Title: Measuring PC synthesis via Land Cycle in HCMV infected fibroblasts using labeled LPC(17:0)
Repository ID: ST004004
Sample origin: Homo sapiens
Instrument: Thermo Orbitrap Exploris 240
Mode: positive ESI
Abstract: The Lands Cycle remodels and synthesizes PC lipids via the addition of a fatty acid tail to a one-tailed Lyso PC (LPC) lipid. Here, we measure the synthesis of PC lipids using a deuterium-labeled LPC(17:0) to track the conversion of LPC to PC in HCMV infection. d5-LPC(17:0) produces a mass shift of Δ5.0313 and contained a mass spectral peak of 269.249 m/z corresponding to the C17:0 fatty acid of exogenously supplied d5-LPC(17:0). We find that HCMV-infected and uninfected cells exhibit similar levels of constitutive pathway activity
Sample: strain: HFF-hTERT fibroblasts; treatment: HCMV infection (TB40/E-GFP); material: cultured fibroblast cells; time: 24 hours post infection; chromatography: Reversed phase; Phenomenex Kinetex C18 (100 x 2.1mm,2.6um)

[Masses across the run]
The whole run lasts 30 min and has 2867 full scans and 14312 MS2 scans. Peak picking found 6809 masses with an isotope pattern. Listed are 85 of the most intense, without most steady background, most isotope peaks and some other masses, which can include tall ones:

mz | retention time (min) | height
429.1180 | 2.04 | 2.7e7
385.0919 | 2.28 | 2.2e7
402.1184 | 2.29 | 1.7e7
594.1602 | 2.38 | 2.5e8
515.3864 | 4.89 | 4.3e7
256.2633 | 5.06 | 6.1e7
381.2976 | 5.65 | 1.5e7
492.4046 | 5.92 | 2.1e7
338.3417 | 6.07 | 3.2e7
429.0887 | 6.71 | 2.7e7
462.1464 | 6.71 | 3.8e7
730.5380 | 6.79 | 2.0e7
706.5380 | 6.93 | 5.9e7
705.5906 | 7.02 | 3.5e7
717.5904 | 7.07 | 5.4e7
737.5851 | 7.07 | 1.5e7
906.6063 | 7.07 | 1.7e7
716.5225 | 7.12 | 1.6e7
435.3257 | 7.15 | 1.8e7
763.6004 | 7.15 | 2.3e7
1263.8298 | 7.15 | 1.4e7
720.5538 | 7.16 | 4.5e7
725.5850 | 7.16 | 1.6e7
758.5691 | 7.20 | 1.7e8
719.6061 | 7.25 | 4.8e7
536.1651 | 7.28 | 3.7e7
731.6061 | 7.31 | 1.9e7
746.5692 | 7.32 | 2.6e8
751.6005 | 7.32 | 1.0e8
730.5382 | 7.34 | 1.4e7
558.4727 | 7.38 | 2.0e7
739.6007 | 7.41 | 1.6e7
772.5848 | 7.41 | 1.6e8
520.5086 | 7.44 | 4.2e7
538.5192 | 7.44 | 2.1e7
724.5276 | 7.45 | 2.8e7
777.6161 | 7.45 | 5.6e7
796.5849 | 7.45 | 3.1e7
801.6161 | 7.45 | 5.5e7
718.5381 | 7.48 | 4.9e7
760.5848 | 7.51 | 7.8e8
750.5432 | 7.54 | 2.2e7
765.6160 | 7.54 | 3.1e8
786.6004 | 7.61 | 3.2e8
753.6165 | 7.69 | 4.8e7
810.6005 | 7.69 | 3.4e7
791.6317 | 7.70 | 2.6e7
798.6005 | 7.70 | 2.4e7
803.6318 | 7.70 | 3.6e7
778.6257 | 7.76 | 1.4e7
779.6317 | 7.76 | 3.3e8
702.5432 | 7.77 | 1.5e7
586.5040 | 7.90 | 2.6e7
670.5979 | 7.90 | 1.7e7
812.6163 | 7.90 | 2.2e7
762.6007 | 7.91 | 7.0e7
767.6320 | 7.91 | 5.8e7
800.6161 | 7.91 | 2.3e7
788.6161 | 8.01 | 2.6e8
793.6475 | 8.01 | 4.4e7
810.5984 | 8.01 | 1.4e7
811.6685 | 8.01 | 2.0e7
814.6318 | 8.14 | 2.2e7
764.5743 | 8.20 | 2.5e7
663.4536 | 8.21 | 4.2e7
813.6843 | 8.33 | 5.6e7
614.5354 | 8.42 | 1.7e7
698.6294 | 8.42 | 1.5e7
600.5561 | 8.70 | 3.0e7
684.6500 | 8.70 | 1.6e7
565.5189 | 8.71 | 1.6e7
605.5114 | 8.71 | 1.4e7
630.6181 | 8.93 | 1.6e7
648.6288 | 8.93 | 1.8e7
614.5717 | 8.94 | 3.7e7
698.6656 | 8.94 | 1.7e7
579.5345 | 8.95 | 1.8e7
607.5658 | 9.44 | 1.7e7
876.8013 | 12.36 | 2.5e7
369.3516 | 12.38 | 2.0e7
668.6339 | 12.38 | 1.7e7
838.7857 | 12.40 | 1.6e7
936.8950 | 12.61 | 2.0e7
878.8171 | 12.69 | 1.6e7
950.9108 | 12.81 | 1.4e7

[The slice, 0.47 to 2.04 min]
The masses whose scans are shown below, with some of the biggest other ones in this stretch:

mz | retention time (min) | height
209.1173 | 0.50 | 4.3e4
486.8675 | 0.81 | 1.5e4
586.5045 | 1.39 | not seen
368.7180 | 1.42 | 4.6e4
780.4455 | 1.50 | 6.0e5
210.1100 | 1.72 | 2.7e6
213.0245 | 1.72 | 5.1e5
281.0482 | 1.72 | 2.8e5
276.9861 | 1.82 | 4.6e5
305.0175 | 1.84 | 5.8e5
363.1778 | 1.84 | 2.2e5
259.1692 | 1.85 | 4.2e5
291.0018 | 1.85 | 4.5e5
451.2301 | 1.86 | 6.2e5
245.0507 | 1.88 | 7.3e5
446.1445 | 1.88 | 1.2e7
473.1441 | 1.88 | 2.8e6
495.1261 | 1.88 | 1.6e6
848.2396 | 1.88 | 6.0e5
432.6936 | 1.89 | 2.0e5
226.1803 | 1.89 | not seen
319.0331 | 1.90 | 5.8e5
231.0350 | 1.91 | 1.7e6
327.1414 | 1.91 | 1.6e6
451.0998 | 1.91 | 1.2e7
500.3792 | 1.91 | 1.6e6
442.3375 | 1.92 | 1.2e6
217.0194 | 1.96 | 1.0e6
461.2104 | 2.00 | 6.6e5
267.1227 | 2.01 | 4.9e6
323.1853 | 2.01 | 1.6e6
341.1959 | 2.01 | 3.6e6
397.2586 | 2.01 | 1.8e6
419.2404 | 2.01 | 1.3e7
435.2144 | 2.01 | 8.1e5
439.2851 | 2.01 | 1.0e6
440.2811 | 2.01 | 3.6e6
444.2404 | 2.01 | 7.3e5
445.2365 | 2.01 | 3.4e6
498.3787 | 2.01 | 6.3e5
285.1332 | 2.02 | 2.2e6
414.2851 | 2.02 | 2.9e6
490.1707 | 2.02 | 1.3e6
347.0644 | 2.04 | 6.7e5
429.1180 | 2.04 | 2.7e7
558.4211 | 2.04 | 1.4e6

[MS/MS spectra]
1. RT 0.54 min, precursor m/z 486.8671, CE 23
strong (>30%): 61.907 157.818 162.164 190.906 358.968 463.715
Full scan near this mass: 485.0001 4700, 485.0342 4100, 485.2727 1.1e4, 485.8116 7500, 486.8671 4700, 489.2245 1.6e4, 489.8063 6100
Reads as inorganic or metal-containing ion. Confidence 0.65.

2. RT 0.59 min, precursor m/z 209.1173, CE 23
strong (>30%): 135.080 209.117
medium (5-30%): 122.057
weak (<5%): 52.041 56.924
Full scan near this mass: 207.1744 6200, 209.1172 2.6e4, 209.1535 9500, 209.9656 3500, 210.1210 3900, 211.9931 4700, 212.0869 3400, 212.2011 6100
Ion formula C12H17O3+; adduct and structure open. Confidence 0.96.
Peak formulas, by exact mass:
- 135.080 = C9H11O+ (loss of C3H6O2)
- 209.117 = C12H17O3+ (precursor)

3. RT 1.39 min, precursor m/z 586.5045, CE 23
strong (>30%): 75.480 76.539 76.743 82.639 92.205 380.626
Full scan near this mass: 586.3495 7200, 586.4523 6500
Best ion formula, uncertain: C34H68NO6+. A better scan would help confirm this. Some main peaks are unassigned, so the spectrum may be mixed.

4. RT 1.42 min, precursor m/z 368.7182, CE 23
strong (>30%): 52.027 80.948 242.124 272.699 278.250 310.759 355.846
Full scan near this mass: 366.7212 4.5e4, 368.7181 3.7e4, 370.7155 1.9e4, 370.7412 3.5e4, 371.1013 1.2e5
Reads as inorganic or metal-containing ion. Confidence 0.65.

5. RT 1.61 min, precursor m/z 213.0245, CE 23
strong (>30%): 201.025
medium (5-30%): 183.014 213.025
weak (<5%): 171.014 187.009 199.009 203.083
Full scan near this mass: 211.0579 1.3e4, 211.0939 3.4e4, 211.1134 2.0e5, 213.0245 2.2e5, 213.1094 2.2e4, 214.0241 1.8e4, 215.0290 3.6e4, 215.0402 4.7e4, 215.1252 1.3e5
Neutral losses: CH2O to 183.014. Tentative formulas, best first: C6H13O4S2+, score 0.50; C9H10ClN2S+, score 0.50. Top candidate: [M+H]+ of C6H12O4S2. If C6H13O4S2+: assigned ions: 187.009 C4H11O4S2+, 183.014 C5H11O3S2+.

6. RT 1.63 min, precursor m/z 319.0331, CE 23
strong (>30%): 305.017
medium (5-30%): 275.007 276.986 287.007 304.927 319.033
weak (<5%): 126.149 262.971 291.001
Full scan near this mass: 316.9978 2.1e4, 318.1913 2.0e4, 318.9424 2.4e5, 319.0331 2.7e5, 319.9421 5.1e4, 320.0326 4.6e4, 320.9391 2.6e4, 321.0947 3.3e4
Neutral losses: C3H6 to 276.986. Tentative formulas, best first: C8H15O11S+, score 0.44; C16H16BrO2+, score 0.12; C11H12ClN2O7+, score 0.11.

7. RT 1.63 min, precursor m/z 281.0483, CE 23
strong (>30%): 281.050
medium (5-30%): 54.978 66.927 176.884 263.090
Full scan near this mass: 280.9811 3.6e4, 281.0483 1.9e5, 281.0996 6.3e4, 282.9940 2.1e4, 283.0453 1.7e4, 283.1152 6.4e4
Reads as inorganic or metal-containing ion. Confidence 0.65.

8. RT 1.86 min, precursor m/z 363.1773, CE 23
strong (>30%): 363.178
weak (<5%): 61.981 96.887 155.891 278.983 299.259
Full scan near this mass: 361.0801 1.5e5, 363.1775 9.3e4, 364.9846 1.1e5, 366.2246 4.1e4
Best ion formula, uncertain: C18H28NaO6+. This ion alone may not settle the call.

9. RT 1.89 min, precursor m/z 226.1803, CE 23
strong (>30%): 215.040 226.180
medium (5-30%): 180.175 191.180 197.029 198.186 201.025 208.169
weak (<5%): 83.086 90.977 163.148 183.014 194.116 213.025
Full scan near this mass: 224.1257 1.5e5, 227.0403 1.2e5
Best ion formula, uncertain: C13H24NO2+. A better scan would help confirm this.

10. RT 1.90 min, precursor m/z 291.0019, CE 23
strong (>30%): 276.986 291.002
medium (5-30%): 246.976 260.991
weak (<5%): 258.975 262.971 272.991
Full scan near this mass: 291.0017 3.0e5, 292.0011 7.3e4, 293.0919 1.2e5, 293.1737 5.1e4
Reads as inorganic or metal-containing ion. Confidence 0.80.

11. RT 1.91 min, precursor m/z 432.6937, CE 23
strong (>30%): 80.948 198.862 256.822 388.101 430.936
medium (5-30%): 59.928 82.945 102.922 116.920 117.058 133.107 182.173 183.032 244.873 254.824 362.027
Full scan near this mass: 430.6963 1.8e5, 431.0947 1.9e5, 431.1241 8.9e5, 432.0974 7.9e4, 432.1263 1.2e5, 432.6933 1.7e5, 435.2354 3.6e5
Reads as inorganic or metal-containing ion. Confidence 0.65. The spectrum may be mixed.

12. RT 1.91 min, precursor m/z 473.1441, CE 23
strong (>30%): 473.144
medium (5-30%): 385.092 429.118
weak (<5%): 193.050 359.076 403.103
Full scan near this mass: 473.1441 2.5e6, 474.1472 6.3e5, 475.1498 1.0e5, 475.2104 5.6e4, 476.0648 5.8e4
Tentatively O=C1OCCOCCOC(=O)c2cccc(c2)C(=O)OCCOCCOC(=O)c2cccc1c2 or a related isomer (C24H24O10, [M+H]+). Confidence 0.52.
Peak formulas, by exact mass:
- 193.050 = C10H9O4+
- 359.076 = C18H15O8+
- 385.092 = C20H17O8+ (loss of C4H8O2)
- 403.103 = C20H19O9+ (loss of C4H6O)
- 429.118 = C22H21O9+ (loss of C2H4O)
- 473.144 = C24H25O10+ (precursor)

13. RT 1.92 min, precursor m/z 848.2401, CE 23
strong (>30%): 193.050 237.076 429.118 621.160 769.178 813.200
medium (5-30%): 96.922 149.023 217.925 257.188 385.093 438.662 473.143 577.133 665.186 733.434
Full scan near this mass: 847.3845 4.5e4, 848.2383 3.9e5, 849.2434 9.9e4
Ion C42H42NO18+, likely [M+NH4]+ of C42H38O18; structure open. Confidence 0.82.
Ranked candidates for C42H38O18 [M+NH4]+:
- O=C(OCCO)c1ccc(C(=O)OCCOC(=O)c2ccc(C(=O)OCCOC(=O)c3ccc(C(=O)OCCOC(=O)c4ccc(C(=O)OCCO)cc4)cc3)cc2)cc1 0.48
- something else 0.52
Peak formulas, by exact mass:
- 149.023 = C8H5O3+
- 193.050 = C10H9O4+
- 237.076 = C12H13O5+
- 385.093 = C20H17O8+
- 429.118 = C22H21O9+
- 473.143 = C24H25O10+
- 577.133 = C30H25O12+
- 621.160 = C32H29O13+
- 665.186 = C34H33O14+
- 769.178 = C40H33O16+
- 813.200 = C42H37O17+ (loss of H2O + NH3)

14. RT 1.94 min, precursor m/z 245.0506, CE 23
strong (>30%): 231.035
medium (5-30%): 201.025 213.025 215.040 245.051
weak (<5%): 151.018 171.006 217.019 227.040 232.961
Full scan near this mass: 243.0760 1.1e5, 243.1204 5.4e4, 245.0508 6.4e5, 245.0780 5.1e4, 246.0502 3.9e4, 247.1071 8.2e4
Neutral losses: CH4O to 213.025. Tentative formulas, best first: C10H14ClN2OS+, score 0.41; C9H14N2O2PS+, score 0.25.

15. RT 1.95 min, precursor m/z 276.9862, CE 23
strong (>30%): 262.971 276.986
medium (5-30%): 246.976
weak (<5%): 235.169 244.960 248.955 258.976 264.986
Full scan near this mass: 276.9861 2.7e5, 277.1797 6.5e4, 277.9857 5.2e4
Reads as inorganic or metal-containing ion. Confidence 0.80.

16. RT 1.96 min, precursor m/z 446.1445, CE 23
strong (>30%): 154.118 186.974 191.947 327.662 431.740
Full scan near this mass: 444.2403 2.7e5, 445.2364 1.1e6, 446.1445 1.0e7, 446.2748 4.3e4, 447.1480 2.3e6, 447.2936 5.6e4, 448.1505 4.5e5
Best ion formula, uncertain: C22H24NO9+. This ion alone may not settle the call.

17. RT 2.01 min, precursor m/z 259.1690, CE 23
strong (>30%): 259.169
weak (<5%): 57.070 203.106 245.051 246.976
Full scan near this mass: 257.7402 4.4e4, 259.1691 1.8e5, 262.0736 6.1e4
Best ion formula, uncertain: C17H23O2+. Confidence 0.61.
Peak formulas, by exact mass:
- 57.070 = C4H9+
- 203.106 = C13H15O2+ (loss of C4H8)
- 259.169 = C17H23O2+ (precursor)

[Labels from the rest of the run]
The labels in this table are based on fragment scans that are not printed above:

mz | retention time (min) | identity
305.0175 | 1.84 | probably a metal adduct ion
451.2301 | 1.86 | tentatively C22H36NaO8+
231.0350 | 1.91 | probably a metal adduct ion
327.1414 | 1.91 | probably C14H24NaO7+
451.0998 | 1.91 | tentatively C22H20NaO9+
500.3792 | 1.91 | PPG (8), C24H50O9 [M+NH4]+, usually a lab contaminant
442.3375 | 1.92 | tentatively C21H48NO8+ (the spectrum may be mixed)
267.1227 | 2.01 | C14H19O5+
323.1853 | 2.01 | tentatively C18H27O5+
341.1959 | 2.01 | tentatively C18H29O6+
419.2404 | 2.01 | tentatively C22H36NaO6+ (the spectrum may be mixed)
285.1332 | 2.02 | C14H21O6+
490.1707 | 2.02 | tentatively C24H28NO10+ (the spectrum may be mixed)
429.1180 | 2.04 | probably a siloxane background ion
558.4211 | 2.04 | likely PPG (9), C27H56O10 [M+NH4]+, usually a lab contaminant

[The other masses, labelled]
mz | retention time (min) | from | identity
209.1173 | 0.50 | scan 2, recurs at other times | C12H17O3+ (perhaps background, or a peak's tail)
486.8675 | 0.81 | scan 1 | probably an inorganic or metal-containing ion
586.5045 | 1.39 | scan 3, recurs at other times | tentatively C34H68NO6+ (the spectrum may be mixed) (not in the survey scan, so doubtful) (perhaps background, or a peak's tail)
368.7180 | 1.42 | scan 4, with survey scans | probably an isotope peak of 366.7212
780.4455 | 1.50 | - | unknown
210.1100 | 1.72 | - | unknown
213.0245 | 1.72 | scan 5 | unknown
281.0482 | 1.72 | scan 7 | probably an inorganic or metal-containing ion
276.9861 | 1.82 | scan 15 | probably an inorganic or metal-containing ion
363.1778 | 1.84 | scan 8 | tentatively C18H28NaO6+
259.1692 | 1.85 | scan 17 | tentatively C17H23O2+
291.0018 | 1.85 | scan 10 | probably an inorganic or metal-containing ion
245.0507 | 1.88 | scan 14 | unknown
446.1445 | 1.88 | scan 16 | tentatively C22H24NO9+
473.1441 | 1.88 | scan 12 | tentatively O=C1OCCOCCOC(=O)c2cccc(c2)C(=O)OCCOCCOC(=O)c2cccc1c2 or an isomer, C24H24O10 [M+H]+, usually a lab contaminant
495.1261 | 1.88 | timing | probably [M+Na]+ of the molecule that gives 473.1441 (C24H24O10), usually a lab contaminant
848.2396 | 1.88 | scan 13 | probably C42H38O18 [M+NH4]+
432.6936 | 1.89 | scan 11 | probably an inorganic or metal-containing ion
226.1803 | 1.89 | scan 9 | tentatively C13H24NO2+ (not in the survey scan, so doubtful)
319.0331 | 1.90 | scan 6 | unknown
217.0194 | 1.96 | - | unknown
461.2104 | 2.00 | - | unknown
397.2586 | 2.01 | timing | probably [M+H]+ of the molecule that gives 419.2404 (tentatively C22H36O6)
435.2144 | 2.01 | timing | probably [M+K]+ of the molecule that gives 419.2404 (tentatively C22H36O6)
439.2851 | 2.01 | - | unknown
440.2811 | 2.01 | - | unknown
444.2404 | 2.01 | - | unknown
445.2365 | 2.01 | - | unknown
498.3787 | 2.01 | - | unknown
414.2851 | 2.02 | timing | probably [M+NH4]+ of the molecule that gives 419.2404 (tentatively C22H36O6)
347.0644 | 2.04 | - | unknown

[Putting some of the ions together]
- At 1.88 min, 2 masses probably come from one molecule, tentatively O=C1OCCOCCOC(=O)c2cccc(c2)C(=O)OCCOCCOC(=O)c2cccc1c2 or an isomer (C24H24O10), usually a lab contaminant: 473.1441 [M+H]+ and 495.1261 [M+Na]+.
- At 2.01 min, 4 masses probably come from one molecule, C22H36O6: 419.2404 [M+Na]+, 397.2586 [M+H]+, 414.2851 [M+NH4]+ and 435.2144 [M+K]+.